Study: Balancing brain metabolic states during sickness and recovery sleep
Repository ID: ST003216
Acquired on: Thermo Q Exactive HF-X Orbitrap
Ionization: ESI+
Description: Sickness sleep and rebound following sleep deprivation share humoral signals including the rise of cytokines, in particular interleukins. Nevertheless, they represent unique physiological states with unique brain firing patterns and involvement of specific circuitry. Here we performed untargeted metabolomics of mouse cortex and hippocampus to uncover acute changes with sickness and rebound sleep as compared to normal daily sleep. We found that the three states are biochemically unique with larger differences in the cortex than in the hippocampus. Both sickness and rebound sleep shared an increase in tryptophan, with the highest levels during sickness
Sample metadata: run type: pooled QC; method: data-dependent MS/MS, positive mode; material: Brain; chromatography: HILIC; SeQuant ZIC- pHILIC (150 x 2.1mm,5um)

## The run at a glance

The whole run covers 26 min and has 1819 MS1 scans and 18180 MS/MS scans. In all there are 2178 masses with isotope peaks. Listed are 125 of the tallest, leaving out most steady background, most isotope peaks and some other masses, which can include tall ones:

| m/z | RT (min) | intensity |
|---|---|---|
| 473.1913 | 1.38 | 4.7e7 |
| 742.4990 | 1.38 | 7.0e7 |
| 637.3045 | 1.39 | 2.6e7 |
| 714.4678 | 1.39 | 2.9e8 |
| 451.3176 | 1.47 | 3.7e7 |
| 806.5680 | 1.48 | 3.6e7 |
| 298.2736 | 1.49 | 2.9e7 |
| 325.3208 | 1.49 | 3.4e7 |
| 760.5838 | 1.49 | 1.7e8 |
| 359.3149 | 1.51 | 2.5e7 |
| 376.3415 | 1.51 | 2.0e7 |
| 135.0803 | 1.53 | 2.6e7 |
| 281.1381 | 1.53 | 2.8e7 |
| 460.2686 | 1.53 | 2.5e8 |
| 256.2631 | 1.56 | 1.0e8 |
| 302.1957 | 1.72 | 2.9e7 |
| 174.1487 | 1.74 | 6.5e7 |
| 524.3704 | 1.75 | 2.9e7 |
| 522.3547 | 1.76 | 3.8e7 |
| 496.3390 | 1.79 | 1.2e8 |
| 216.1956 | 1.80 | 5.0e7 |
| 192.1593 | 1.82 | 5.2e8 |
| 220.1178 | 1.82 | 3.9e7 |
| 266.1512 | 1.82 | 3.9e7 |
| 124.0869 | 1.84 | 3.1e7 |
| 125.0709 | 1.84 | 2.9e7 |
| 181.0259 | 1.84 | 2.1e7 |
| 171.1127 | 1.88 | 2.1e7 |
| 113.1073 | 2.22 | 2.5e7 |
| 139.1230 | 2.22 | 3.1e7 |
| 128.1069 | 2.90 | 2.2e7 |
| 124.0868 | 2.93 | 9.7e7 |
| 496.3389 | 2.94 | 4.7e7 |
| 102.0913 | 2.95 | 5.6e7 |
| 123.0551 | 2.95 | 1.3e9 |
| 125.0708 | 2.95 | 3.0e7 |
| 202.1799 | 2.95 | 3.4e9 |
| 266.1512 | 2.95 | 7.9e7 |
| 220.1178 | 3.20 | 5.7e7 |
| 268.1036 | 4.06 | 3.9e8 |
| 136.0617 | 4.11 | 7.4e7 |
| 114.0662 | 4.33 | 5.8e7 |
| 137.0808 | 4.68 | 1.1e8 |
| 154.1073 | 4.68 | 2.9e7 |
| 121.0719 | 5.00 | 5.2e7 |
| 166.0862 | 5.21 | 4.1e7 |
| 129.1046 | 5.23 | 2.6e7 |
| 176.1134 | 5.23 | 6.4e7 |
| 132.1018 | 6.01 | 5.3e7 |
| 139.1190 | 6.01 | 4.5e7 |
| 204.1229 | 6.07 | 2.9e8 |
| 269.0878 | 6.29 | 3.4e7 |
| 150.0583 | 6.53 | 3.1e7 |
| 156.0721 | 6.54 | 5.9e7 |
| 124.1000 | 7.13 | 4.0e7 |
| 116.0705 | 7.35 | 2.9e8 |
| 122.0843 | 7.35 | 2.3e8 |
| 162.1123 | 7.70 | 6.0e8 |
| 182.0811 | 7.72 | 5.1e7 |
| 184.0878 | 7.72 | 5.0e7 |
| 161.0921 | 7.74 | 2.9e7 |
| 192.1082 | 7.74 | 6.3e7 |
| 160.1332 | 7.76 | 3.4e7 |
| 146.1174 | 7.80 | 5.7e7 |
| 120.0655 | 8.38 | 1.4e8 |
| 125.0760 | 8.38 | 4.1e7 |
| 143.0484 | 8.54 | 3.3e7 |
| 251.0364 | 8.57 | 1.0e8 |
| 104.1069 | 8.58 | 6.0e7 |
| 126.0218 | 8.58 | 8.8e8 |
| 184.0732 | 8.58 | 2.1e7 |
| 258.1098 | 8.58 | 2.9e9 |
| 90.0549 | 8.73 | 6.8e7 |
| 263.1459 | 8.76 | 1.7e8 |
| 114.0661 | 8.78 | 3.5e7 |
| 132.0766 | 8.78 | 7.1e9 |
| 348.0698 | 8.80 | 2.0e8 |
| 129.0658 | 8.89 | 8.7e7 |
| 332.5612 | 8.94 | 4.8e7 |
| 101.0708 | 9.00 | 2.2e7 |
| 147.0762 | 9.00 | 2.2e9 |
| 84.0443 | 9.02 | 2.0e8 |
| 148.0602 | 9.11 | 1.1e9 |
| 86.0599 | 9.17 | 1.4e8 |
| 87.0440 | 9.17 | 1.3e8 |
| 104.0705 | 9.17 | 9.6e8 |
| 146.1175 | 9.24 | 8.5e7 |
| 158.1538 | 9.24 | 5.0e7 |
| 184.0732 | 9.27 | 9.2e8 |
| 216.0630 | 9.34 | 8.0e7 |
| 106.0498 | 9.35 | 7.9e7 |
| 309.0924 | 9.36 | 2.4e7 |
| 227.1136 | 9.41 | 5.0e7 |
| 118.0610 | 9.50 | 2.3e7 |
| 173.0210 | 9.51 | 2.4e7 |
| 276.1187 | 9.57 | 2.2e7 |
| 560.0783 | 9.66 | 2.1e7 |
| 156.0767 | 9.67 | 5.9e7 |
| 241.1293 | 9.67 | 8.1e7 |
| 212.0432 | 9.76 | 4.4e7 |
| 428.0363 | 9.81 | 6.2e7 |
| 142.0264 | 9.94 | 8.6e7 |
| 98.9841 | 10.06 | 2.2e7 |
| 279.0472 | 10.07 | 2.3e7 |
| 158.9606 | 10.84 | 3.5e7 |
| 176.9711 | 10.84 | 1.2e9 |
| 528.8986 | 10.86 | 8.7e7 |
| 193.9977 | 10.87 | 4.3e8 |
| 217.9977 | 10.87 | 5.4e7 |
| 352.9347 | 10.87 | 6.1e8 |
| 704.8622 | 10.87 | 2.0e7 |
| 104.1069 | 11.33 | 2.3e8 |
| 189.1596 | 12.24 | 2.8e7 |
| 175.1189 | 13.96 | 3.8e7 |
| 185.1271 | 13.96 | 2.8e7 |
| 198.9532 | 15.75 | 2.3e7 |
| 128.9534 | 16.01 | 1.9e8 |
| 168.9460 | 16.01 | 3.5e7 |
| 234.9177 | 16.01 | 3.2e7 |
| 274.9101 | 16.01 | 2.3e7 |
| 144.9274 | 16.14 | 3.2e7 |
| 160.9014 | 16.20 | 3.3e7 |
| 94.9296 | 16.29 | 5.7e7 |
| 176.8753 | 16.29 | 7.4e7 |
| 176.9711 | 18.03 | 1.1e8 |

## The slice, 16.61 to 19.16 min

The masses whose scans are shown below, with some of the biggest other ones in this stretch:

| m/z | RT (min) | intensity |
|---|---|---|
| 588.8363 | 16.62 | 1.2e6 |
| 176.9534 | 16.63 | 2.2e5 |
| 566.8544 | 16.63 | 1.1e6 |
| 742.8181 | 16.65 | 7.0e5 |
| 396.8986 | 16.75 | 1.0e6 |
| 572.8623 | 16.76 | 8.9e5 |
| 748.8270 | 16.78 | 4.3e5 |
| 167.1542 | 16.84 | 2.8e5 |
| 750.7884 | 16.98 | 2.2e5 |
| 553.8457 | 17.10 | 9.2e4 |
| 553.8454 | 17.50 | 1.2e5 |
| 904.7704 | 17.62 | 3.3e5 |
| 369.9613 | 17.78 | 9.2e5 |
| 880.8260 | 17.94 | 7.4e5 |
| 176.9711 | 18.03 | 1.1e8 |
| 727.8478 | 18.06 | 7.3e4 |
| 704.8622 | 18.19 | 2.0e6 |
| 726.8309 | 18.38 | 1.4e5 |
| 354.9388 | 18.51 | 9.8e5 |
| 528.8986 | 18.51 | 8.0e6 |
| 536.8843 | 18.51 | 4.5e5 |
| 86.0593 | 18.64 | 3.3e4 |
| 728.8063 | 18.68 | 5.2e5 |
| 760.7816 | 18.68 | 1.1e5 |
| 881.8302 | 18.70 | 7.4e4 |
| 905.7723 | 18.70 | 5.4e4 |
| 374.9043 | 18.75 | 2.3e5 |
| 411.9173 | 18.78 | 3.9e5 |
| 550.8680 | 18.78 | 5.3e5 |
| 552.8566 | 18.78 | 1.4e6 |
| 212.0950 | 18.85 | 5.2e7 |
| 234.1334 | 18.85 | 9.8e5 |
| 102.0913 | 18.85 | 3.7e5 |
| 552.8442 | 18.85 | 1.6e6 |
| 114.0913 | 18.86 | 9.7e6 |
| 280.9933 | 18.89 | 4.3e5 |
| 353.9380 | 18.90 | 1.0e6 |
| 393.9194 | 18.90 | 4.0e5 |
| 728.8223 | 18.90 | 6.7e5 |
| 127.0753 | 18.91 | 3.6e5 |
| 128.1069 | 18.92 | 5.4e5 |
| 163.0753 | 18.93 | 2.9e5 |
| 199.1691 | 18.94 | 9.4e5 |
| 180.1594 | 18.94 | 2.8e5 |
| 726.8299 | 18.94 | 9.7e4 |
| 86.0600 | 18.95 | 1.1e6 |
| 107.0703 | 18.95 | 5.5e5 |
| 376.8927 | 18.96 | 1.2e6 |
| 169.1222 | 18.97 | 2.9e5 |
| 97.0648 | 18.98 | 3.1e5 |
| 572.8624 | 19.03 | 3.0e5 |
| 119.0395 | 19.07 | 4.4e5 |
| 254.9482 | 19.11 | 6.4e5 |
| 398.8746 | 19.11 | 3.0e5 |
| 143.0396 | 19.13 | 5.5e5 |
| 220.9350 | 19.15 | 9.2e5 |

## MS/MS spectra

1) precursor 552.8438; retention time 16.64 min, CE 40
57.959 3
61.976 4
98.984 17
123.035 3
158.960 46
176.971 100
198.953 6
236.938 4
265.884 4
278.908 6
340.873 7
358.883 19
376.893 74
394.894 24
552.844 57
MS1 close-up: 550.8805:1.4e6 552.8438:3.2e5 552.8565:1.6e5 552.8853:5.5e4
Reads as inorganic or metal-containing ion.

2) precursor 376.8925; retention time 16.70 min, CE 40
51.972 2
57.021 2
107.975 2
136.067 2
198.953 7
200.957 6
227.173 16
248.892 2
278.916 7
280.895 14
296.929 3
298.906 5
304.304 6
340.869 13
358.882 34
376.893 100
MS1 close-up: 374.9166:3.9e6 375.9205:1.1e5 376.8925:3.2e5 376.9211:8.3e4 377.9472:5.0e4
Reads as inorganic or metal-containing ion.

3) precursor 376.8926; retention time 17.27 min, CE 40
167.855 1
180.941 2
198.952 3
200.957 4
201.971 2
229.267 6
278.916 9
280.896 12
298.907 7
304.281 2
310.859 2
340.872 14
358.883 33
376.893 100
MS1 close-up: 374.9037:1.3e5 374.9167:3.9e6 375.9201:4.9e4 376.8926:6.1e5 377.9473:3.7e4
Reads as inorganic or metal-containing ion.

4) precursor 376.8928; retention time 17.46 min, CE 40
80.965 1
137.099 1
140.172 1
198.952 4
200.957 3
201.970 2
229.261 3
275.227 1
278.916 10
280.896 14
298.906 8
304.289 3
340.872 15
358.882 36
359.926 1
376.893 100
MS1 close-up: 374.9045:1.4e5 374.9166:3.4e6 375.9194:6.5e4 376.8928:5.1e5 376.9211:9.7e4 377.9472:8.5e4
Reads as inorganic or metal-containing ion.

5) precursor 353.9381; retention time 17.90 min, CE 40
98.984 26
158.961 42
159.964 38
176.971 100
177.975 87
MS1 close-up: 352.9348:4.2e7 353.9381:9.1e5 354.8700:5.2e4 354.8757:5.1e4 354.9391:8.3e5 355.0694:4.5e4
Reads as inorganic or metal-containing ion.

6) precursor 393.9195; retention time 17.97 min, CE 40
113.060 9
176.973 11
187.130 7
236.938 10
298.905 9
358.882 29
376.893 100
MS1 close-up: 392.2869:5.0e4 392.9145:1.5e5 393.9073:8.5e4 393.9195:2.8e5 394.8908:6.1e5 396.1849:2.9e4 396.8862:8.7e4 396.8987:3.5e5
Reads as inorganic or metal-containing ion.

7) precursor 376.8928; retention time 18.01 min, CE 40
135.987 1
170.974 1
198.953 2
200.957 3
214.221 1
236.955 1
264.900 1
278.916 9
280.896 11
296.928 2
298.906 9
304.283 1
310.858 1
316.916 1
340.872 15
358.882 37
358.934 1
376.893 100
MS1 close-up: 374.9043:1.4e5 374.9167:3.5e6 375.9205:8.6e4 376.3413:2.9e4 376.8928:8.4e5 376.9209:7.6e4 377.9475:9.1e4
Reads as inorganic or metal-containing ion.

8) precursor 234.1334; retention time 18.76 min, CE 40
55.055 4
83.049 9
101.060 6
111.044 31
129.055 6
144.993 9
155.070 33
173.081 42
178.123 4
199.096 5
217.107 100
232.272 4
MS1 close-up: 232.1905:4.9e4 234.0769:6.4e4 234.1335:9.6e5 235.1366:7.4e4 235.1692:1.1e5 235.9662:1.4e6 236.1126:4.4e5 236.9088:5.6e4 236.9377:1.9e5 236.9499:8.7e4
Composition C10H20NO5+; not identified further.
Assigned peaks:
- 55.055 = C4H7+
- 83.049 = C5H7O+
- 101.060 = C5H9O2+
- 111.044 = C6H7O2+
- 129.055 = C6H9O3+
- 155.070 = C8H11O3+
- 173.081 = C8H13O4+ (loss of C2H7NO)
- 199.096 = C10H15O4+ (loss of H2O + NH3)
- 217.107 = C10H17O5+ (loss of NH3)

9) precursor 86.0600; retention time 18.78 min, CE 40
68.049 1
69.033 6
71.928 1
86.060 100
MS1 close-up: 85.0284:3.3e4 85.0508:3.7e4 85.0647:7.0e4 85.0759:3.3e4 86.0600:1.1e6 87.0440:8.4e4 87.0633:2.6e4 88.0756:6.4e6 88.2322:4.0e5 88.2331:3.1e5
Composition C4H8NO+; not identified further.
Assigned peaks:
- 68.049 = C4H6N+ (loss of H2O)
- 69.033 = C4H5O+ (loss of NH3)
- 86.060 = precursor
Chance of each structure for C4H7NO [M+H]+:
- crotonoamide, CC=CC(N)=O 0.14
- Methacrylamide, C=C(C)C(N)=O 0.07
- cyclopropanecarboxamide, NC(=O)C1CC1 0.05
- not listed 0.74

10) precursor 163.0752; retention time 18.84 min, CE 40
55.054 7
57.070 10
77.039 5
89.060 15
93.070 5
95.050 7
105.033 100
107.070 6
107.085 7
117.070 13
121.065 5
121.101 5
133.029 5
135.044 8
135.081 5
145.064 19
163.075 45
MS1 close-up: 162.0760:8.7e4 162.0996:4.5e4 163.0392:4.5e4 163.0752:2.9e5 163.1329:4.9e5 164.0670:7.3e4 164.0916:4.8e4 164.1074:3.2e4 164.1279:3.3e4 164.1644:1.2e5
Composition C10H11O2+; not identified further.
Assigned peaks:
- 55.054 = C4H7+
- 77.039 = C6H5+ (loss of C4H6O2)
- 93.070 = C7H9+ (loss of C3H2O2)
- 95.050 = C6H7O+ (loss of C4H4O)
- 105.033 = C7H5O+ (loss of C3H6O)
- 107.085 = C8H11+ (loss of C2O2)
- 117.070 = C9H9+ (loss of CH2O2)
- 121.065 = C8H9O+ (loss of C2H2O)
- 133.029 = C8H5O2+ (loss of C2H6)
- 135.044 = C8H7O2+ (loss of C2H4)
- 135.081 = C9H11O+ (loss of CO)
- 145.064 = C10H9O+ (loss of H2O)
- 163.075 = precursor
Chance of each structure for C10H10O2 [M+H]+:
- Benzoylacetone, CC(=O)CC(=O)c1ccccc1 0.18
- not listed 0.82

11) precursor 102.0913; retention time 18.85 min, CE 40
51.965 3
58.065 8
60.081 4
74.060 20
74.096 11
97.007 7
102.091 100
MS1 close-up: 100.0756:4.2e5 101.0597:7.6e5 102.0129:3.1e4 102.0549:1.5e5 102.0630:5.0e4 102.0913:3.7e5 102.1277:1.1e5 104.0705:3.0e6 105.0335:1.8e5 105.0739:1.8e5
Composition C5H12NO+; not identified further.
Assigned peaks:
- 58.065 = C3H8N+ (loss of C2H4O)
- 60.081 = C3H10N+ (loss of C2H2O)
- 74.060 = C3H8NO+ (loss of C2H4)
- 74.096 = C4H12N+ (loss of CO)
- 102.091 = precursor

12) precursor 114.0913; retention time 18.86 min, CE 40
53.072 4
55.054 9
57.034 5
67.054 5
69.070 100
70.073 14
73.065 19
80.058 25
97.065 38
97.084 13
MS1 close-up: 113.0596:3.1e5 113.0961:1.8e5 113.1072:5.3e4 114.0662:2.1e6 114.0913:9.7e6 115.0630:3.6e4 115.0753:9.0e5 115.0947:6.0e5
Composition C6H12NO+; not identified further.
Assigned peaks:
- 55.054 = C4H7+ (loss of C2H5NO)
- 57.034 = C3H5O+ (loss of C3H7N)
- 67.054 = C5H7+ (loss of CH5NO)
- 69.070 = C5H9+ (loss of CH3NO)
- 73.065 = C4H9O+ (loss of C2H3N)
- 97.065 = C6H9O+ (loss of NH3)

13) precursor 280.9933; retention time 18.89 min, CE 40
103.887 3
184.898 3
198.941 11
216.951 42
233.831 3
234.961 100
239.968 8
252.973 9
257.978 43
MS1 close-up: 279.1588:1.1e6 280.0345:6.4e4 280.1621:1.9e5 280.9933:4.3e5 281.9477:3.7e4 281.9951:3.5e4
Reads as inorganic or metal-containing ion.

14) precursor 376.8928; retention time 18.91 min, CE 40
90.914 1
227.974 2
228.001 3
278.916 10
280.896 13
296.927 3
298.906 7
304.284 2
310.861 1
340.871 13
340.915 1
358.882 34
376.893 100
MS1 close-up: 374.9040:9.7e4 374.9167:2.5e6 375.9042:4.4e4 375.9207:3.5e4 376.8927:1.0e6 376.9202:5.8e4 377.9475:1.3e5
Reads as inorganic or metal-containing ion.

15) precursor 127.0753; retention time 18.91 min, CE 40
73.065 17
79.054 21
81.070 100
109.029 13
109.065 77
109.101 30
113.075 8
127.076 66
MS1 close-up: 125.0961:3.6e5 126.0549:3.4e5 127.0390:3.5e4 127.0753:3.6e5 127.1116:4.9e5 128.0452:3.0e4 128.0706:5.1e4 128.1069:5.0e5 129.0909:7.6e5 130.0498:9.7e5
Ion C7H11O2+, likely [M+H]+ of C7H10O2; structure open.
Assigned peaks:
- 73.065 = C4H9O+ (loss of C3H2O)
- 79.054 = C6H7+ (loss of CH4O2)
- 81.070 = C6H9+ (loss of CH2O2)
- 109.065 = C7H9O+ (loss of H2O)
- 127.076 = precursor
Chance of each structure for C7H10O2 [M+H]+:
- CC1CC(C)C(=O)C1=O 0.15
- 1-Cyclohexene-1-carboxylic acid, O=C(O)C1=CCCCC1 0.11
- 3,4-Dimethyl-1,2-cyclopentanedione, CC1CC(=O)C(=O)C1C 0.05
- 3-Methyl-1,2-cyclohexanedione, CC1CCCC(=O)C1=O 0.05
- 3,3-dimethylcyclopentane-1,2-dione, CC1(C)CCC(=O)C1=O 0.03
- not listed 0.61

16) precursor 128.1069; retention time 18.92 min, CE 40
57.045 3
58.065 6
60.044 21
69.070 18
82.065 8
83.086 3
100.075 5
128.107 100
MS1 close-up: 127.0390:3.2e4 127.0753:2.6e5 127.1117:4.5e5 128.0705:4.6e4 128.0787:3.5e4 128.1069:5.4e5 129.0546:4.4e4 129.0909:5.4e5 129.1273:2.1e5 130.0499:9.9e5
Composition C7H14NO+; not identified further.
Assigned peaks:
- 58.065 = C3H8N+ (loss of C4H6O)
- 60.044 = C2H6NO+ (loss of C5H8)
- 69.070 = C5H9+ (loss of C2H5NO)
- 82.065 = C5H8N+ (loss of C2H6O)
- 83.086 = C6H11+ (loss of CH3NO)
- 100.075 = C5H10NO+ (loss of C2H4)
- 128.107 = precursor

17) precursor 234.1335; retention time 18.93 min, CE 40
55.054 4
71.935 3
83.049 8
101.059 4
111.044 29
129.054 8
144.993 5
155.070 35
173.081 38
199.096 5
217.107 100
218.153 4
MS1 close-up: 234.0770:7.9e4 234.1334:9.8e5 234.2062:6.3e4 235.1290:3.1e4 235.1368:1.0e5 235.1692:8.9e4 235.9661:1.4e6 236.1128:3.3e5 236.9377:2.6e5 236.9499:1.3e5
Composition C10H20NO5+; not identified further.
Assigned peaks:
- 55.054 = C4H7+
- 83.049 = C5H7O+
- 111.044 = C6H7O2+
- 129.054 = C6H9O3+
- 155.070 = C8H11O3+
- 173.081 = C8H13O4+ (loss of C2H7NO)
- 199.096 = C10H15O4+ (loss of H2O + NH3)
- 217.107 = C10H17O5+ (loss of NH3)

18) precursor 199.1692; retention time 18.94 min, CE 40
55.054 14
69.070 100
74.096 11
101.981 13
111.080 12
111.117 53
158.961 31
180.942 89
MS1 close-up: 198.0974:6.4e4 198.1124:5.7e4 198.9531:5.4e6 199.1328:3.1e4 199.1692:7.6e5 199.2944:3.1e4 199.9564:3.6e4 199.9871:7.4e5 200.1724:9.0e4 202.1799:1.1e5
Composition C12H23O2+; not identified further.
Assigned peaks:
- 55.054 = C4H7+
- 69.070 = C5H9+
- 111.080 = C7H11O+ (loss of C5H12O)
- 111.117 = C8H15+ (loss of C4H8O2)

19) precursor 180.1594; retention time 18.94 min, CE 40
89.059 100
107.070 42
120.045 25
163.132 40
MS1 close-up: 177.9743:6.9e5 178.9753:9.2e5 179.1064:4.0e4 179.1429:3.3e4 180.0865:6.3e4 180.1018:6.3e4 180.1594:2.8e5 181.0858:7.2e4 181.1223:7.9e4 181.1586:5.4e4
Composition C8H22NO3+; not identified further.
Assigned peaks:
- 89.059 = C4H9O2+
- 107.070 = C4H11O3+ (loss of C4H11N)
- 163.132 = C8H19O3+ (loss of NH3)

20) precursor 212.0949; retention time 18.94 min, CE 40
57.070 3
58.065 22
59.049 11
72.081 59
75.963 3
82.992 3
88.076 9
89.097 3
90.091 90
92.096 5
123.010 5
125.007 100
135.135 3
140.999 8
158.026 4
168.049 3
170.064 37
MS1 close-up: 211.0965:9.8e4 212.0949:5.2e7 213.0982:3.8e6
Ion C7H18NO4S+, likely [M+H]+ of C7H17NO4S; structure open. Likely class: Organic sulfonic acids and derivatives.
Assigned peaks:
- 58.065 = C3H8N+
- 59.049 = C3H7O+
- 72.081 = C4H10N+
- 88.076 = C4H10NO+
- 90.091 = C4H12NO+
- 123.010 = C3H7O3S+ (loss of C4H11NO)
Chance of each structure for C7H17NO4S [M+H]+:
- C[N+](C)(CCO)CCCS(=O)(=O)[O-] 0.34
- CCN(CCO)CCCS(=O)(=O)O (in silico) 0.04
- not listed 0.62

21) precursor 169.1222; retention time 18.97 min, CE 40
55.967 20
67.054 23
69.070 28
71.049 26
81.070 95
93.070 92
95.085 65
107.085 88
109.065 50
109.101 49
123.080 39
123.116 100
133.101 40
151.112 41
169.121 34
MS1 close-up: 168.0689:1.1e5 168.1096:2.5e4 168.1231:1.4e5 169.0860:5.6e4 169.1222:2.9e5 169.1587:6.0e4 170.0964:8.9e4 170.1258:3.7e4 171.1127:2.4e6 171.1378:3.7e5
Ion C10H17O2+, likely [M+H]+ of C10H16O2; structure open.
Assigned peaks:
- 67.054 = C5H7+
- 69.070 = C5H9+
- 71.049 = C4H7O+ (loss of C6H10O)
- 81.070 = C6H9+ (loss of C4H8O2)
- 93.070 = C7H9+ (loss of C3H8O2)
- 95.085 = C7H11+ (loss of C3H6O2)
- 107.085 = C8H11+ (loss of C2H6O2)
- 109.065 = C7H9O+ (loss of C3H8O)
- 109.101 = C8H13+ (loss of C2H4O2)
- 123.080 = C8H11O+ (loss of C2H6O)
- 123.116 = C9H15+ (loss of CH2O2)
- 133.101 = C10H13+ (loss of 2 H2O)
- 151.112 = C10H15O+ (loss of H2O)
- 169.121 = precursor

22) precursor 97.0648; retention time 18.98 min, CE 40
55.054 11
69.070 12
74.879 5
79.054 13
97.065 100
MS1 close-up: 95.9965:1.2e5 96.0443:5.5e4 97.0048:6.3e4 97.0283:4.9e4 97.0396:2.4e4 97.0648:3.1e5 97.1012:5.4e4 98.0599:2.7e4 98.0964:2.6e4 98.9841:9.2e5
Tentative composition C6H9O+.
Assigned peaks:
- 55.054 = C4H7+ (loss of C2H2O)
- 69.070 = C5H9+ (loss of CO)
- 79.054 = C6H7+ (loss of H2O)
- 97.065 = precursor
Chance of each structure for C6H8O [M+H]+:
- 2-cyclohexen-1-one, O=C1C=CCCC1 0.08
- 1-(cyclobuten-1-yl)ethanone, CC(=O)C1=CCC1 0.08
- 3-methyl-2-cyclopenten-1-one, CC1=CC(=O)CC1 0.06
- 5-methyl-3-methylidenefuran, C=C1C=C(C)OC1 0.06
- not listed 0.72

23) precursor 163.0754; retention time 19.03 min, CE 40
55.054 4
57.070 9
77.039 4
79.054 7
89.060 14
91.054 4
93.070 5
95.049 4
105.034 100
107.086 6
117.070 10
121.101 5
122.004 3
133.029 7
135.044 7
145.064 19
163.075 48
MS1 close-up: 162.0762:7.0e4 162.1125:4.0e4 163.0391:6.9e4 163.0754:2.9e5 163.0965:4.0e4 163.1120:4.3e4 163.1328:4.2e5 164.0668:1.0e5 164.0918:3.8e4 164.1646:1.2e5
[M+H]+ of C10H10O2, probably Allyl benzoate, C=CCOC(=O)c1ccccc1. Likely class: Benzene and substituted derivatives. The spectrum may be mixed.
Assigned peaks:
- 55.054 = C4H7+
- 77.039 = C6H5+ phenyl
- 79.054 = C6H7+ (piece *c1ccccc1)
- 91.054 = C7H7+ (loss of C3H4O2)
- 93.070 = C7H9+ (loss of C3H2O2)
- 95.049 = C6H7O+ (loss of C4H4O)
- 105.034 = C7H5O+ benzoyl
- 107.086 = C8H11+ (loss of C2O2)
- 117.070 = C9H9+ (loss of CH2O2)
- 133.029 = C8H5O2+ (loss of C2H6)
- 135.044 = C8H7O2+ (loss of C2H4)
- 145.064 = C10H9O+ (loss of H2O)
- 163.075 = precursor
Chance of each structure for C10H10O2 [M+H]+:
- Allyl benzoate, C=CCOC(=O)c1ccccc1 0.74
- Benzoylacetone, CC(=O)CC(=O)c1ccccc1 0.07
- not listed 0.19

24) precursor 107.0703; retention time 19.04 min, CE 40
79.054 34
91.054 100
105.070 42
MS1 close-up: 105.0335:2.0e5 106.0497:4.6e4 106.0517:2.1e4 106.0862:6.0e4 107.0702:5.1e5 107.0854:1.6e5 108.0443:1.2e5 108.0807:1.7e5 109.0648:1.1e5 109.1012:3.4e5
Ion C4H11O3+, likely [M+H]+ of C4H10O3; structure open. Much of the strong signal is not assigned to this ion.

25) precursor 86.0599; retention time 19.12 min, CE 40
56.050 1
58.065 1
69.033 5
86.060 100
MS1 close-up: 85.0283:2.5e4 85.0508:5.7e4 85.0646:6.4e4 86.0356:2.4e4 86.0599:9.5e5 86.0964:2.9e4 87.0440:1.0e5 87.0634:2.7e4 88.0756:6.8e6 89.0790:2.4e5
Tentatively 2-Pyrrolidinone, OC1=NCCC1 or a related isomer (C4H7NO, [M+H]+).
Assigned peaks:
- 56.050 = C3H6N+ (loss of CH2O)
- 58.065 = C3H8N+ (loss of CO)
- 69.033 = C4H5O+ (loss of NH3)
- 86.060 = precursor
Chance of each structure:
- 2-Pyrrolidinone, OC1=NCCC1 as [M+H]+ 0.33
- gamma-Aminobutyric acid, NCCCC(=O)O as [M+H-H2O]+ 0.05
- not listed 0.62

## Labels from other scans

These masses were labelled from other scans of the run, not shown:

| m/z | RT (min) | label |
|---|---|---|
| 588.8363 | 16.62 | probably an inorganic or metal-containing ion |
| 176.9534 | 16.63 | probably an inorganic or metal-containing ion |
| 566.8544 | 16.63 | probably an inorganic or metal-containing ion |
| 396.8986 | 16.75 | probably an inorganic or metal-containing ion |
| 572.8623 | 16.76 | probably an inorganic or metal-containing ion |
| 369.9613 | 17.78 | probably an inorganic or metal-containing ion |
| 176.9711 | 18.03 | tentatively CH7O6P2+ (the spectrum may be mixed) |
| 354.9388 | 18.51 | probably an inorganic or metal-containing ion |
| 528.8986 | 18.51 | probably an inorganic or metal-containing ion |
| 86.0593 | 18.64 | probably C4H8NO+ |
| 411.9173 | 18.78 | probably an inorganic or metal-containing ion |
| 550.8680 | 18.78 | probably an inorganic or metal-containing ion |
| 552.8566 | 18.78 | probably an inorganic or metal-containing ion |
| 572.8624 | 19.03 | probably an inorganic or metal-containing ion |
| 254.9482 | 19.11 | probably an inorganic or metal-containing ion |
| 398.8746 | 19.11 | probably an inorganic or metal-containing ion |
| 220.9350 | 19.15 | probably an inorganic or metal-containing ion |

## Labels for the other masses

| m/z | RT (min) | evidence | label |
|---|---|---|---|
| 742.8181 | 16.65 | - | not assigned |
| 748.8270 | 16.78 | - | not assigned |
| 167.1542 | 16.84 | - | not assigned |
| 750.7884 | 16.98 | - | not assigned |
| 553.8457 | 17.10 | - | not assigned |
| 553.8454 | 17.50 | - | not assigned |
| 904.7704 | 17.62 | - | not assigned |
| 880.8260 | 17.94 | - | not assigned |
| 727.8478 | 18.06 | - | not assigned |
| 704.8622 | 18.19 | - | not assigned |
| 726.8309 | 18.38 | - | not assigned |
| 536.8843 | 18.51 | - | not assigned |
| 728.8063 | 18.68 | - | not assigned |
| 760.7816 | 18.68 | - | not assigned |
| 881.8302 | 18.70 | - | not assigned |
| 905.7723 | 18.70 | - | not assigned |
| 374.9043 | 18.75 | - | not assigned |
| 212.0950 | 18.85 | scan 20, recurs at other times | probably C7H17NO4S [M+H]+ (perhaps background, or a peak's tail) |
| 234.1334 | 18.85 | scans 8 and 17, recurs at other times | C10H20NO5+ (perhaps background, or a peak's tail) |
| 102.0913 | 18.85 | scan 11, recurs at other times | C5H12NO+ (perhaps background, or a peak's tail) |
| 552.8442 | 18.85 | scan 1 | probably an inorganic or metal-containing ion |
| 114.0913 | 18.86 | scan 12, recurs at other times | C6H12NO+ (perhaps background, or a peak's tail) |
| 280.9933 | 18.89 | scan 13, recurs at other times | probably an inorganic or metal-containing ion (perhaps background, or a peak's tail) |
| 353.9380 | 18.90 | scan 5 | probably an inorganic or metal-containing ion |
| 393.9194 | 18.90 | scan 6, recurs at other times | probably an inorganic or metal-containing ion (perhaps background, or a peak's tail) |
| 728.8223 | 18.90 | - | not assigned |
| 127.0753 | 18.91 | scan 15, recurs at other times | probably C7H10O2 [M+H]+ (perhaps background, or a peak's tail) |
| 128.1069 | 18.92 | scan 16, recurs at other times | C7H14NO+ (perhaps background, or a peak's tail) |
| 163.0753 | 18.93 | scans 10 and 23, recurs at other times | likely Allyl benzoate, C10H10O2 [M+H]+ (the spectrum may be mixed) (perhaps background, or a peak's tail) |
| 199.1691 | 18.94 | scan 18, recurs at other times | C12H23O2+ (perhaps background, or a peak's tail) |
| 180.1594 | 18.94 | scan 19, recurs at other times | C8H22NO3+ (perhaps background, or a peak's tail) |
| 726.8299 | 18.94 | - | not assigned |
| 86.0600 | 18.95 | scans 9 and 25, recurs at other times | tentatively 2-Pyrrolidinone or an isomer, C4H7NO [M+H]+ (perhaps background, or a peak's tail) |
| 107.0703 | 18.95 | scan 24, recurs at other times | probably C4H10O3 [M+H]+ (the spectrum may be mixed) (perhaps background, or a peak's tail) |
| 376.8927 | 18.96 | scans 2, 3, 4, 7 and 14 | probably an inorganic or metal-containing ion |
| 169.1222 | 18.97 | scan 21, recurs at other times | probably C10H16O2 [M+H]+ (perhaps background, or a peak's tail) |
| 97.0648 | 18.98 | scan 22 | tentatively C6H9O+ |
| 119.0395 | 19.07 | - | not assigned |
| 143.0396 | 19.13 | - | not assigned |